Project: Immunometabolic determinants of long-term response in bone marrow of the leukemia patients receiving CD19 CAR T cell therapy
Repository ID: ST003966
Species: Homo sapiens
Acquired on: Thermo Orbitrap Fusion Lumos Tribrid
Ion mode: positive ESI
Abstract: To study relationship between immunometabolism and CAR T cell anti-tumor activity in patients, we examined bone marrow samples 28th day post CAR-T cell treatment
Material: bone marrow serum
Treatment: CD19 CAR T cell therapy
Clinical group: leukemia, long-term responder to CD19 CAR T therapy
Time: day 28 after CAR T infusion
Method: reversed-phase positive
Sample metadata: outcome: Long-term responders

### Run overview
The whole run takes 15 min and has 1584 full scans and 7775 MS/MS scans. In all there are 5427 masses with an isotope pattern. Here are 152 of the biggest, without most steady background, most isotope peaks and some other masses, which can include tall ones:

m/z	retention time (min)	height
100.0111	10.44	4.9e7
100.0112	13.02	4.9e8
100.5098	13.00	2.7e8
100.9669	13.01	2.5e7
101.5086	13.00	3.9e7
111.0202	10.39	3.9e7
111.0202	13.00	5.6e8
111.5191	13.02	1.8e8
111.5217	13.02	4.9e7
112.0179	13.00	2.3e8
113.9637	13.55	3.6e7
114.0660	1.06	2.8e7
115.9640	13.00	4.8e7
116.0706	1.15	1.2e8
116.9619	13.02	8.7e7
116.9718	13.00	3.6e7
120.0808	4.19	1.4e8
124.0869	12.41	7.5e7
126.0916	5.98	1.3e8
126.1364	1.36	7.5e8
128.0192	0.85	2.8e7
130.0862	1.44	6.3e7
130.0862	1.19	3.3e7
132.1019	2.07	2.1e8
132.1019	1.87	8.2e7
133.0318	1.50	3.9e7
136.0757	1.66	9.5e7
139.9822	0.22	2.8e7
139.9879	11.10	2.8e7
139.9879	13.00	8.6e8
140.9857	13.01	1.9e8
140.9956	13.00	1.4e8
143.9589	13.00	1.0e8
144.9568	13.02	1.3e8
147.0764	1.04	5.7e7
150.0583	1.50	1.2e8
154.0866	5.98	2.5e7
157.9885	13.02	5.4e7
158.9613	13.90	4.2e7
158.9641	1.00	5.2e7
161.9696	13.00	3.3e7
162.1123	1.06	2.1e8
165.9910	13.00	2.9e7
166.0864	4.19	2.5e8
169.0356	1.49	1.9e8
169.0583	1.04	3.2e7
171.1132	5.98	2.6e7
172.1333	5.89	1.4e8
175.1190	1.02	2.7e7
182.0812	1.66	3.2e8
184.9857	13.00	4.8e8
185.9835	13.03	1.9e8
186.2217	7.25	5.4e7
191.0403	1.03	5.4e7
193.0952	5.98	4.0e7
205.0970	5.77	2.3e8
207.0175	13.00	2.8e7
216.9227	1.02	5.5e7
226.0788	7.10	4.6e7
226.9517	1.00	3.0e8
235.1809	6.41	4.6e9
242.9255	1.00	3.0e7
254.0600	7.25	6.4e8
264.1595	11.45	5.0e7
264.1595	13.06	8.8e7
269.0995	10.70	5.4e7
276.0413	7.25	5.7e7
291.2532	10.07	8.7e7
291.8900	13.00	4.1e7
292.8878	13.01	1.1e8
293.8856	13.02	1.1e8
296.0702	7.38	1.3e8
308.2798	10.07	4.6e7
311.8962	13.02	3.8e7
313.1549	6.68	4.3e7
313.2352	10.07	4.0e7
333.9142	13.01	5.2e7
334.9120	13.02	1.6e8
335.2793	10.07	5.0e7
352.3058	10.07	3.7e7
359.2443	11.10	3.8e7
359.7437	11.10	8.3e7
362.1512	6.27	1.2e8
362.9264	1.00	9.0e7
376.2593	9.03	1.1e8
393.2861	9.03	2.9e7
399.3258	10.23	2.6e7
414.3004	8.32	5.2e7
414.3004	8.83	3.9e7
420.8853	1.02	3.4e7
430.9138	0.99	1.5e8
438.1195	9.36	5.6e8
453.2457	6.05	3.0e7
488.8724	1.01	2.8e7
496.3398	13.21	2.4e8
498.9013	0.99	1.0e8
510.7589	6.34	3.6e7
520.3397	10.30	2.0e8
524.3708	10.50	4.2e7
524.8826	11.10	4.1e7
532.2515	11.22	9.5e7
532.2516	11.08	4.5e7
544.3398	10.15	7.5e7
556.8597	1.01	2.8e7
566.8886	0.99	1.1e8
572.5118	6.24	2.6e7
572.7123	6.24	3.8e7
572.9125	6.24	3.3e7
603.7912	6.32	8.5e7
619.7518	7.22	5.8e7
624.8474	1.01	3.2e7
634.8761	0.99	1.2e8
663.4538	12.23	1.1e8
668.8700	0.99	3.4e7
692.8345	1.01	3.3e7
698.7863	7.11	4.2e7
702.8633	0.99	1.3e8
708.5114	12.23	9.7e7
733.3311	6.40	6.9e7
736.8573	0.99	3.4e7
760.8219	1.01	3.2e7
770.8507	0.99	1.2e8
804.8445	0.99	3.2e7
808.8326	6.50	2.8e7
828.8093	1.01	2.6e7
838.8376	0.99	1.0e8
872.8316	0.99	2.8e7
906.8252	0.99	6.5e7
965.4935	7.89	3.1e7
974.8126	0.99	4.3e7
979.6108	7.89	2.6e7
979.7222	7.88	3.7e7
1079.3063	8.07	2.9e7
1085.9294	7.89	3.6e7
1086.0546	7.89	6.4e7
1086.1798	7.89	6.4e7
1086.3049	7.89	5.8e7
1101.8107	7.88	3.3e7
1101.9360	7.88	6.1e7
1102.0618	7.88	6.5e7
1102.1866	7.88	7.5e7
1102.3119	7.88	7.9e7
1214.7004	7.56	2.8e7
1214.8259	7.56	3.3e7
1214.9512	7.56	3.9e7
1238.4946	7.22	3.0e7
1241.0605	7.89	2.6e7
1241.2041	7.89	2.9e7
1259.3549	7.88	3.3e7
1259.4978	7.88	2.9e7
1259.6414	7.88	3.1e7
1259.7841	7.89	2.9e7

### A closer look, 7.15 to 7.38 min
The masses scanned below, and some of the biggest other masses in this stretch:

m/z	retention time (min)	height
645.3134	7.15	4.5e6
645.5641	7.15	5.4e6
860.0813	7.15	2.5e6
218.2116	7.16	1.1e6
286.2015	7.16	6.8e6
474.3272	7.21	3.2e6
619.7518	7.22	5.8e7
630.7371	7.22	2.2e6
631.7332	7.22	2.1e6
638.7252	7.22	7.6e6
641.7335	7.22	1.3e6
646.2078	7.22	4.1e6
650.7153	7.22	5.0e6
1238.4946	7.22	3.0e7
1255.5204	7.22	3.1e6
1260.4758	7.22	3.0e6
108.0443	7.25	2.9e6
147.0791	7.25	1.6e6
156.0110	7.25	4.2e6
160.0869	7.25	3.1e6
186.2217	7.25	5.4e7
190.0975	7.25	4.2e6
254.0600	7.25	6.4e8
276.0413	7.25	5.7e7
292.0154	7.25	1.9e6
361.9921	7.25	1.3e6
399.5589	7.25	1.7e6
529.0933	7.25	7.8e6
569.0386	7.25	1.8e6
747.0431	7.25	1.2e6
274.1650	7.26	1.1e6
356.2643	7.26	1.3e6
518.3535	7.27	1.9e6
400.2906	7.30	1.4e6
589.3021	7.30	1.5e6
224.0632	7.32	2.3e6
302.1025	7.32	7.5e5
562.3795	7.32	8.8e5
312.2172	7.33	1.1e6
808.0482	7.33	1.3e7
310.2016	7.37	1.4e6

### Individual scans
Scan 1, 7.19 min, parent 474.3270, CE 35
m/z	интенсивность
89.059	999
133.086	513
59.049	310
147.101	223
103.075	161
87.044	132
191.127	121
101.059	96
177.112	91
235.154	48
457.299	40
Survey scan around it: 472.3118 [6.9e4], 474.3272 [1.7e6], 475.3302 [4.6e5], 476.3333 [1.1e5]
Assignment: Likely formula C21H44O10 ([M+NH4]+, ion C21H48NO10+). Estimated probability 0.98. Likely class: Organooxygen compounds.
Chance of each structure for C21H44O10 [M+NH4]+: CCOCCOCCOCCOCCOCCOCCOCCOCCOCCOC (0.12); not listed (0.88)
Peak assignments: 457.299 C21H45O10+ (loss of NH3); 235.154 C11H23O5+; 191.127 C9H19O4+; 177.112 C8H17O4+; 147.101 C7H15O3+; 133.086 C6H13O3+; 103.075 C5H11O2+; 101.059 C5H9O2+; 89.059 C4H9O2+; 87.044 C4H7O2+; 59.049 C3H7O+

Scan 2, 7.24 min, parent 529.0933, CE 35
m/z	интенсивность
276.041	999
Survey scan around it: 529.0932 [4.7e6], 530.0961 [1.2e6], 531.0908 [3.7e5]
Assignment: Likely formula C10H11N3O3S ([2M+Na]+, ion C20H22N6NaO6S2+). Estimated probability 0.93. Likely class: Benzene and substituted derivatives. Another ion of the same compound would help confirm this.

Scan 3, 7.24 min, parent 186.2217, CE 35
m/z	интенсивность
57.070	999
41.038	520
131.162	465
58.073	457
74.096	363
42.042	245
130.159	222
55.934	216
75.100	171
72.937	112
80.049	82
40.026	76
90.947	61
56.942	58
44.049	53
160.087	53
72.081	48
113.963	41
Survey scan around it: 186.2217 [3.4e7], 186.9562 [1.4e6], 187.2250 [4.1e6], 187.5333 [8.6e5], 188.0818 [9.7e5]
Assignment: The ion is C12H28N+. Estimated probability 1.00.
Peak assignments: 130.159 C8H20N+ (loss of C4H8); 74.096 C4H12N+ (loss of C8H16); 72.081 C4H10N+ (loss of C8H18); 57.070 C4H9+ (loss of C8H19N); 44.049 C2H6N+ (loss of C10H22); 41.038 C3H5+

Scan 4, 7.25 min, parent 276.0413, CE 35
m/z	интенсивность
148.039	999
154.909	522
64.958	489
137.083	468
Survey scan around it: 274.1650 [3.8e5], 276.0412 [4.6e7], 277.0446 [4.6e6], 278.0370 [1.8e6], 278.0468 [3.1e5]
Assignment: Appears at about the same time as scan 2, and the two masses fit one molecule, C10H11N3O3S, as [2M+Na]+ there and [M+Na]+ here. That would make the ion C10H11N3NaO3S+.
Peak assignments: 148.039 C8H6NO2+ (loss of C2H5N2NaOS); 137.083 C8H11NO+•

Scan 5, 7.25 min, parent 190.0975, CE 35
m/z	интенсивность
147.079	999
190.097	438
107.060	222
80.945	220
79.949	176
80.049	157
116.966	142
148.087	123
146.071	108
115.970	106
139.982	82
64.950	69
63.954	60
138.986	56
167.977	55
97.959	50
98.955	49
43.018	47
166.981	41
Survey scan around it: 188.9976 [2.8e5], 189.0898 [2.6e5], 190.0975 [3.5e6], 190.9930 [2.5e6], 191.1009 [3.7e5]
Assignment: Ion formula probably C10H12N3O+. Estimated probability 0.81.
Chance of each structure for C10H11N3O [M+H]+: 1-(6-amino-1H-benzimidazol-2-yl)propan-2-one, CC(=O)Cc1nc2ccc(N)cc2[nH]1 (0.21); not listed (0.79)
Peak assignments: 190.097 precursor; 148.087 C8H10N3+ (loss of C2H2O); 147.079 C8H9N3+•; 146.071 C8H8N3+ (loss of C2H4O); 107.060 C6H7N2+ (loss of C4H5NO); 80.049 C5H6N+ (loss of C5H6N2O); 43.018 C2H3O+ (loss of C8H9N3)

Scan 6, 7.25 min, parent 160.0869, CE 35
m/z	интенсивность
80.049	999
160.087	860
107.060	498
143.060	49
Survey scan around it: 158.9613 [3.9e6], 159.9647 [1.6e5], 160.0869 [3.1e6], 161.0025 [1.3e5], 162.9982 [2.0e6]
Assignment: Level 3: related to the [M+H]+ ion of 6-Aminoindazole, Nc1ccc2c[nH]nc2c1, with +C2H2 (+26.0157 Da). Likely C9H9N3, observed as [M+H]+. The link is tentative.
Peak assignments: 160.087 precursor; 143.060 C9H7N2+ (loss of NH3); 107.060 C6H7N2+ (loss of C3H3N); 80.049 C5H6N+ (loss of C4H4N2)

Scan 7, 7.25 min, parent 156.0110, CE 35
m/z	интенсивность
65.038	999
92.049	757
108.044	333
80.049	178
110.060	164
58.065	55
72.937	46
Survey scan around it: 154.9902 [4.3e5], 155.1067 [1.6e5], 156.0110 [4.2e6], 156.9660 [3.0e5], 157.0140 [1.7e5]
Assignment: The ion is C6H6NO2S+. May be an in-source fragment. Estimated probability 1.00.
Peak assignments: 108.044 C6H6NO+ (loss of OS); 92.049 C6H6N+ (loss of O2S); 80.049 C5H6N+ (loss of CO2S); 65.038 C5H5+ (loss of CHNO2S)

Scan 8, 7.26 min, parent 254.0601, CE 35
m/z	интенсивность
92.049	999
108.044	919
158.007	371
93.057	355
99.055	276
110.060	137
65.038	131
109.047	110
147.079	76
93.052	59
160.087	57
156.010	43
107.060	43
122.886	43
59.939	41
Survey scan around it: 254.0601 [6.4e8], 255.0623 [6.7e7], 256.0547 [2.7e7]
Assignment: Elutes with scan 2, and together they fit one molecule, C10H11N3O3S, as [2M+Na]+ there and [M+H]+ here. So this ion is probably C10H12N3O3S+.
Peak assignments: 160.087 C9H10N3+ (loss of CH2O3S); 156.010 C6H6NO2S+ (loss of C4H6N2O); 110.060 C6H8NO+ (loss of C4H4N2O2S); 108.044 C6H6NO+ (loss of C4H6N2O2S); 107.060 C6H7N2+ (loss of C4H5NO3S); 99.055 C4H7N2O+ (loss of C6H5NO2S); 93.057 C6H7N+•; 92.049 C6H6N+ (loss of C4H6N2O3S); 65.038 C5H5+ (loss of C5H7N3O3S)

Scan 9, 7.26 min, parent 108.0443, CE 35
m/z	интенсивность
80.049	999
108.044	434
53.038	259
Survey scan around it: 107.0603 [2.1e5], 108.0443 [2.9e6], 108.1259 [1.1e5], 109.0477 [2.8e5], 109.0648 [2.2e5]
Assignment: Elutes with scan 7, whose fragments include this mass, so it may be a piece formed before the scan. From this scan alone: The ion is C6H6NO+. May be an in-source fragment. Estimated probability 0.99.
Peak assignments: 108.044 precursor; 80.049 C5H6N+ (loss of CO); 53.038 C4H5+ (loss of C2HNO)

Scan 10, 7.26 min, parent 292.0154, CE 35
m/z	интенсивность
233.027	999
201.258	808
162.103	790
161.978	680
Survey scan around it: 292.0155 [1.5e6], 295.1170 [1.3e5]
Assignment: Appears at about the same time as scan 2, and the two masses fit one molecule, C10H11N3O3S, as [2M+Na]+ there and [M+K]+ here. So this ion is probably C10H11KN3O3S+.

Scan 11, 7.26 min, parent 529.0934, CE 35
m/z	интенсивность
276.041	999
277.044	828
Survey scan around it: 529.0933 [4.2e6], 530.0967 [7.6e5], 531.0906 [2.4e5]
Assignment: Likely formula C10H11N3O3S ([2M+Na]+, ion C20H22N6NaO6S2+). Another ion of the same compound would help confirm this. Estimated probability 0.93.

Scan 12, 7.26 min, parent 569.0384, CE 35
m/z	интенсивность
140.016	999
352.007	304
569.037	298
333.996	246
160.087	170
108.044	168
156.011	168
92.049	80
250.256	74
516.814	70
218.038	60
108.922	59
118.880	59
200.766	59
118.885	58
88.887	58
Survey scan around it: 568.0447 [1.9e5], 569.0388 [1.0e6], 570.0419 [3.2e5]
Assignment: By mass alone: 160.087 C9H10N3+, 108.044 C6H6NO+, 92.049 C6H6N+.

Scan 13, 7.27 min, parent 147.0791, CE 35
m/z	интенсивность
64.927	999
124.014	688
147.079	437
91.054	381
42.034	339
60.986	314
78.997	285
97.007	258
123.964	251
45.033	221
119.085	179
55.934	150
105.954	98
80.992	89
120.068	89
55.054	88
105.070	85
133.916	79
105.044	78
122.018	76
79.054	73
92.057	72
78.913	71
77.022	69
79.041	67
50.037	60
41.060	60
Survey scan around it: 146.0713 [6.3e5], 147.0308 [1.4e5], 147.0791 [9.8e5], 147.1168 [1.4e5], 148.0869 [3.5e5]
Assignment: Elutes with scan 5, whose fragments include this mass, so it may be a piece formed before the scan. Without that clue: Precursor loses CO to 119.085. By mass alone: 119.085 C9H11+, 105.070 C8H9+, 105.044 C6H5N2+, 91.054 C7H7+, 79.054 C6H7+, 55.054 C4H7+, 45.033 C2H5O+.

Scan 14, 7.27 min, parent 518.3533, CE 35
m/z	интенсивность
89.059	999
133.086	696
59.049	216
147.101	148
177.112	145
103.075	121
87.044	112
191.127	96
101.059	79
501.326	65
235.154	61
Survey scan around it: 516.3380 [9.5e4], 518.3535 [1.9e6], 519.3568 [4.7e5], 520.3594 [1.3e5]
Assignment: Likely formula C23H48O11 ([M+NH4]+, ion C23H52NO11+). Estimated probability 0.96.
Peak assignments: 501.326 C23H49O11+ (loss of NH3); 235.154 C11H23O5+; 191.127 C9H19O4+; 177.112 C8H17O4+; 147.101 C7H15O3+; 133.086 C6H13O3+; 103.075 C5H11O2+; 101.059 C5H9O2+; 89.059 C4H9O2+; 87.044 C4H7O2+; 59.049 C3H7O+

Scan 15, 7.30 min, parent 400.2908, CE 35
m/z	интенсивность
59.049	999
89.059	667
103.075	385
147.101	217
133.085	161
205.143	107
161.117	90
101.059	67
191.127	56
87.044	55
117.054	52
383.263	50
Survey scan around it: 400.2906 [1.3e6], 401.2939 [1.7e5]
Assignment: Likely formula C18H38O8 ([M+NH4]+, ion C18H42NO8+). Estimated probability 0.99.
Peak assignments: 383.263 C18H39O8+ (loss of NH3); 205.143 C10H21O4+; 191.127 C9H19O4+; 161.117 C8H17O3+; 147.101 C7H15O3+; 133.085 C6H13O3+; 117.054 C5H9O3+; 103.075 C5H11O2+; 101.059 C5H9O2+; 89.059 C4H9O2+; 87.044 C4H7O2+; 59.049 C3H7O+

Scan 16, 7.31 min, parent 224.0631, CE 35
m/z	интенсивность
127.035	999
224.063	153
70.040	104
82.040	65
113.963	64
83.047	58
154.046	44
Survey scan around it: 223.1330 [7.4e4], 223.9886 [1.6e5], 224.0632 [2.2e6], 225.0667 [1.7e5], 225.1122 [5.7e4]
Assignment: Tentatively 1-(2,4-difluorophenyl)-2-(1,2,4-triazol-1-yl)ethanone, O=C(Cn1cncn1)c1ccc(F)cc1F or a related isomer (C10H7F2N3O, [M+H]+). Estimated probability 0.51.
Chance of each structure for C10H7F2N3O [M+H]+: 1-(2,4-difluorophenyl)-2-(1,2,4-triazol-1-yl)ethanone, O=C(Cn1cncn1)c1ccc(F)cc1F (0.33); 1-(2,5-difluorophenyl)-2-(1,2,4-triazol-1-yl)ethanone, O=C(Cn1cncn1)c1cc(F)ccc1F (0.11); 1-(2,6-difluorophenyl)-2-(1,2,4-triazol-1-yl)ethanone, O=C(Cn1cncn1)c1c(F)cccc1F (0.03); not listed (0.53)
Peak assignments: 224.063 precursor; 154.046 C8H6F2N+ (loss of C2H2N2O); 127.035 C7H5F2+ (loss of C3H3N3O); 82.040 C3H4N3+ (loss of C7H4F2O)

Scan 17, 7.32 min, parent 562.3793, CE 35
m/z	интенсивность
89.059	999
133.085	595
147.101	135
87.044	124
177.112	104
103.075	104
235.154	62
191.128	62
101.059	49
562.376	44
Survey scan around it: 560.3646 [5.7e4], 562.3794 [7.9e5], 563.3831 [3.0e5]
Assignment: Likely formula C25H52O12 ([M+NH4]+, ion C25H56NO12+). Estimated probability 0.98.
Chance of each structure for C25H52O12 [M+NH4]+: CC(C)OCCOCCOCCOCCOCCOCCOCCOCCOCCOCCOCCO (0.06); CCOCCOCCOCCOCCOCCOCCOCCOCCOCCOCCOCCOC (0.05); CC(COCCOCCOCCOCCOCCO)OCC(C)OCC(C)OCCOCCOCCO (in silico) (0.04); not listed (0.85)
Peak assignments: 562.376 precursor; 235.154 C11H23O5+; 191.128 C9H19O4+; 177.112 C8H17O4+; 147.101 C7H15O3+; 133.085 C6H13O3+; 103.075 C5H11O2+; 101.059 C5H9O2+; 89.059 C4H9O2+; 87.044 C4H7O2+

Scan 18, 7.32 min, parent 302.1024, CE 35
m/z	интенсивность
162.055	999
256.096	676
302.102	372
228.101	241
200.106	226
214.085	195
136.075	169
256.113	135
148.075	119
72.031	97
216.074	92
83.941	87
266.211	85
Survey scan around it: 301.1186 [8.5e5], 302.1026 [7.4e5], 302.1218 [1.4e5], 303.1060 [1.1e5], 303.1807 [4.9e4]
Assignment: Likely formula C16H15NO5 ([M+H]+, ion C16H16NO5+). Estimated probability 0.73.
Peak assignments: 302.102 precursor; 256.096 C15H14NO3+ (loss of CH2O2); 228.101 C14H14NO2+ (loss of C2H2O3); 214.085 C13H12NO2+ (loss of C3H4O3); 200.106 C13H14NO+ (loss of C3H2O4); 162.055 C9H8NO2+ (loss of C7H8O3); 148.075 C9H10NO+ (loss of C7H6O4); 136.075 C8H10NO+ (loss of C8H6O4)

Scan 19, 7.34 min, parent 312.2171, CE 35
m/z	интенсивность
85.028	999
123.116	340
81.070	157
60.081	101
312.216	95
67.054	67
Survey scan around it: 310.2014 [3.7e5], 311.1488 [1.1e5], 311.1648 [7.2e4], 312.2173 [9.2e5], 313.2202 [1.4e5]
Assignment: Lipid: CAR 10:2 (C17H29NO4, [M+H]+).
Peak assignments: 312.216 precursor; 123.116 C9H15+ (loss of C8H15NO4); 85.028 C4H5O2+; 81.070 C6H9+; 67.054 C5H7+; 60.081 C3H10N+

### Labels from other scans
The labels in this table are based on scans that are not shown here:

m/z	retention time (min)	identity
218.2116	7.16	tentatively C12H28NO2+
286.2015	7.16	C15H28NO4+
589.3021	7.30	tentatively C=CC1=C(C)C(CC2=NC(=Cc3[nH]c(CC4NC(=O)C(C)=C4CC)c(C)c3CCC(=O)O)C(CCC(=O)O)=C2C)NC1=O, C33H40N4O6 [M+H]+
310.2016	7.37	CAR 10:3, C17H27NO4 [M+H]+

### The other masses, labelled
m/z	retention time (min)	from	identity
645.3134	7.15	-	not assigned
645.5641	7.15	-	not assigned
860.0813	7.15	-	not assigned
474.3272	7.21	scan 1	probably C21H44O10 [M+NH4]+
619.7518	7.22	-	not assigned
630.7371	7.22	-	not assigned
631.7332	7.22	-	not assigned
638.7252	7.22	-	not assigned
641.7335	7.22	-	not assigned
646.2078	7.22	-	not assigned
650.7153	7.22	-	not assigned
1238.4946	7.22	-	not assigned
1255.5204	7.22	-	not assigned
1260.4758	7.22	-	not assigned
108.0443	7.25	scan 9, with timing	C6H6NO+, probably an in-source fragment of the molecule that gives 254.0600 (C10H11N3O3S)
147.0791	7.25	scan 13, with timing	probably an in-source fragment of the molecule that gives 190.0975 (tentatively C10H12N3O+)
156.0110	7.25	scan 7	C6H6NO2S+
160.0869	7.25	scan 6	probably C9H9N3 [M+H]+
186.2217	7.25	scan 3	C12H28N+
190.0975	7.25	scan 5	tentatively C10H12N3O+
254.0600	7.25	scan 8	probably C10H11N3O3S [M+H]+
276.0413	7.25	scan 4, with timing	probably [M+Na]+ of the molecule that gives 254.0600 (C10H11N3O3S)
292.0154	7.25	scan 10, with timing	probably [M+K]+ of the molecule that gives 254.0600 (C10H11N3O3S)
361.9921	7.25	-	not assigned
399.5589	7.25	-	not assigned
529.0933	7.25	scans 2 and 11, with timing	probably [2M+Na]+ of the molecule that gives 254.0600 (C10H11N3O3S)
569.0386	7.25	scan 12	not assigned
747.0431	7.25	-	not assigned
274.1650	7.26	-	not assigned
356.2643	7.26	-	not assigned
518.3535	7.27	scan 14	probably C23H48O11 [M+NH4]+
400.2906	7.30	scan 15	probably C18H38O8 [M+NH4]+
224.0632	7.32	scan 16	tentatively 1-(2,4-difluorophenyl)-2-(1,2,4-triazol-1-yl)ethanone or an isomer, C10H7F2N3O [M+H]+
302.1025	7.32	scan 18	probably C16H15NO5 [M+H]+
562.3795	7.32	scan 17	probably C25H52O12 [M+NH4]+
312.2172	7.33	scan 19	CAR 10:2, C17H29NO4 [M+H]+
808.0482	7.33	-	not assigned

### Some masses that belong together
- At 7.25 min, 5 masses probably come from one molecule, C10H11N3O3S: 254.0600 [M+H]+, 276.0413 [M+Na]+, 292.0154 [M+K]+, 529.0933 [2M+Na]+ and 108.0443 fragment.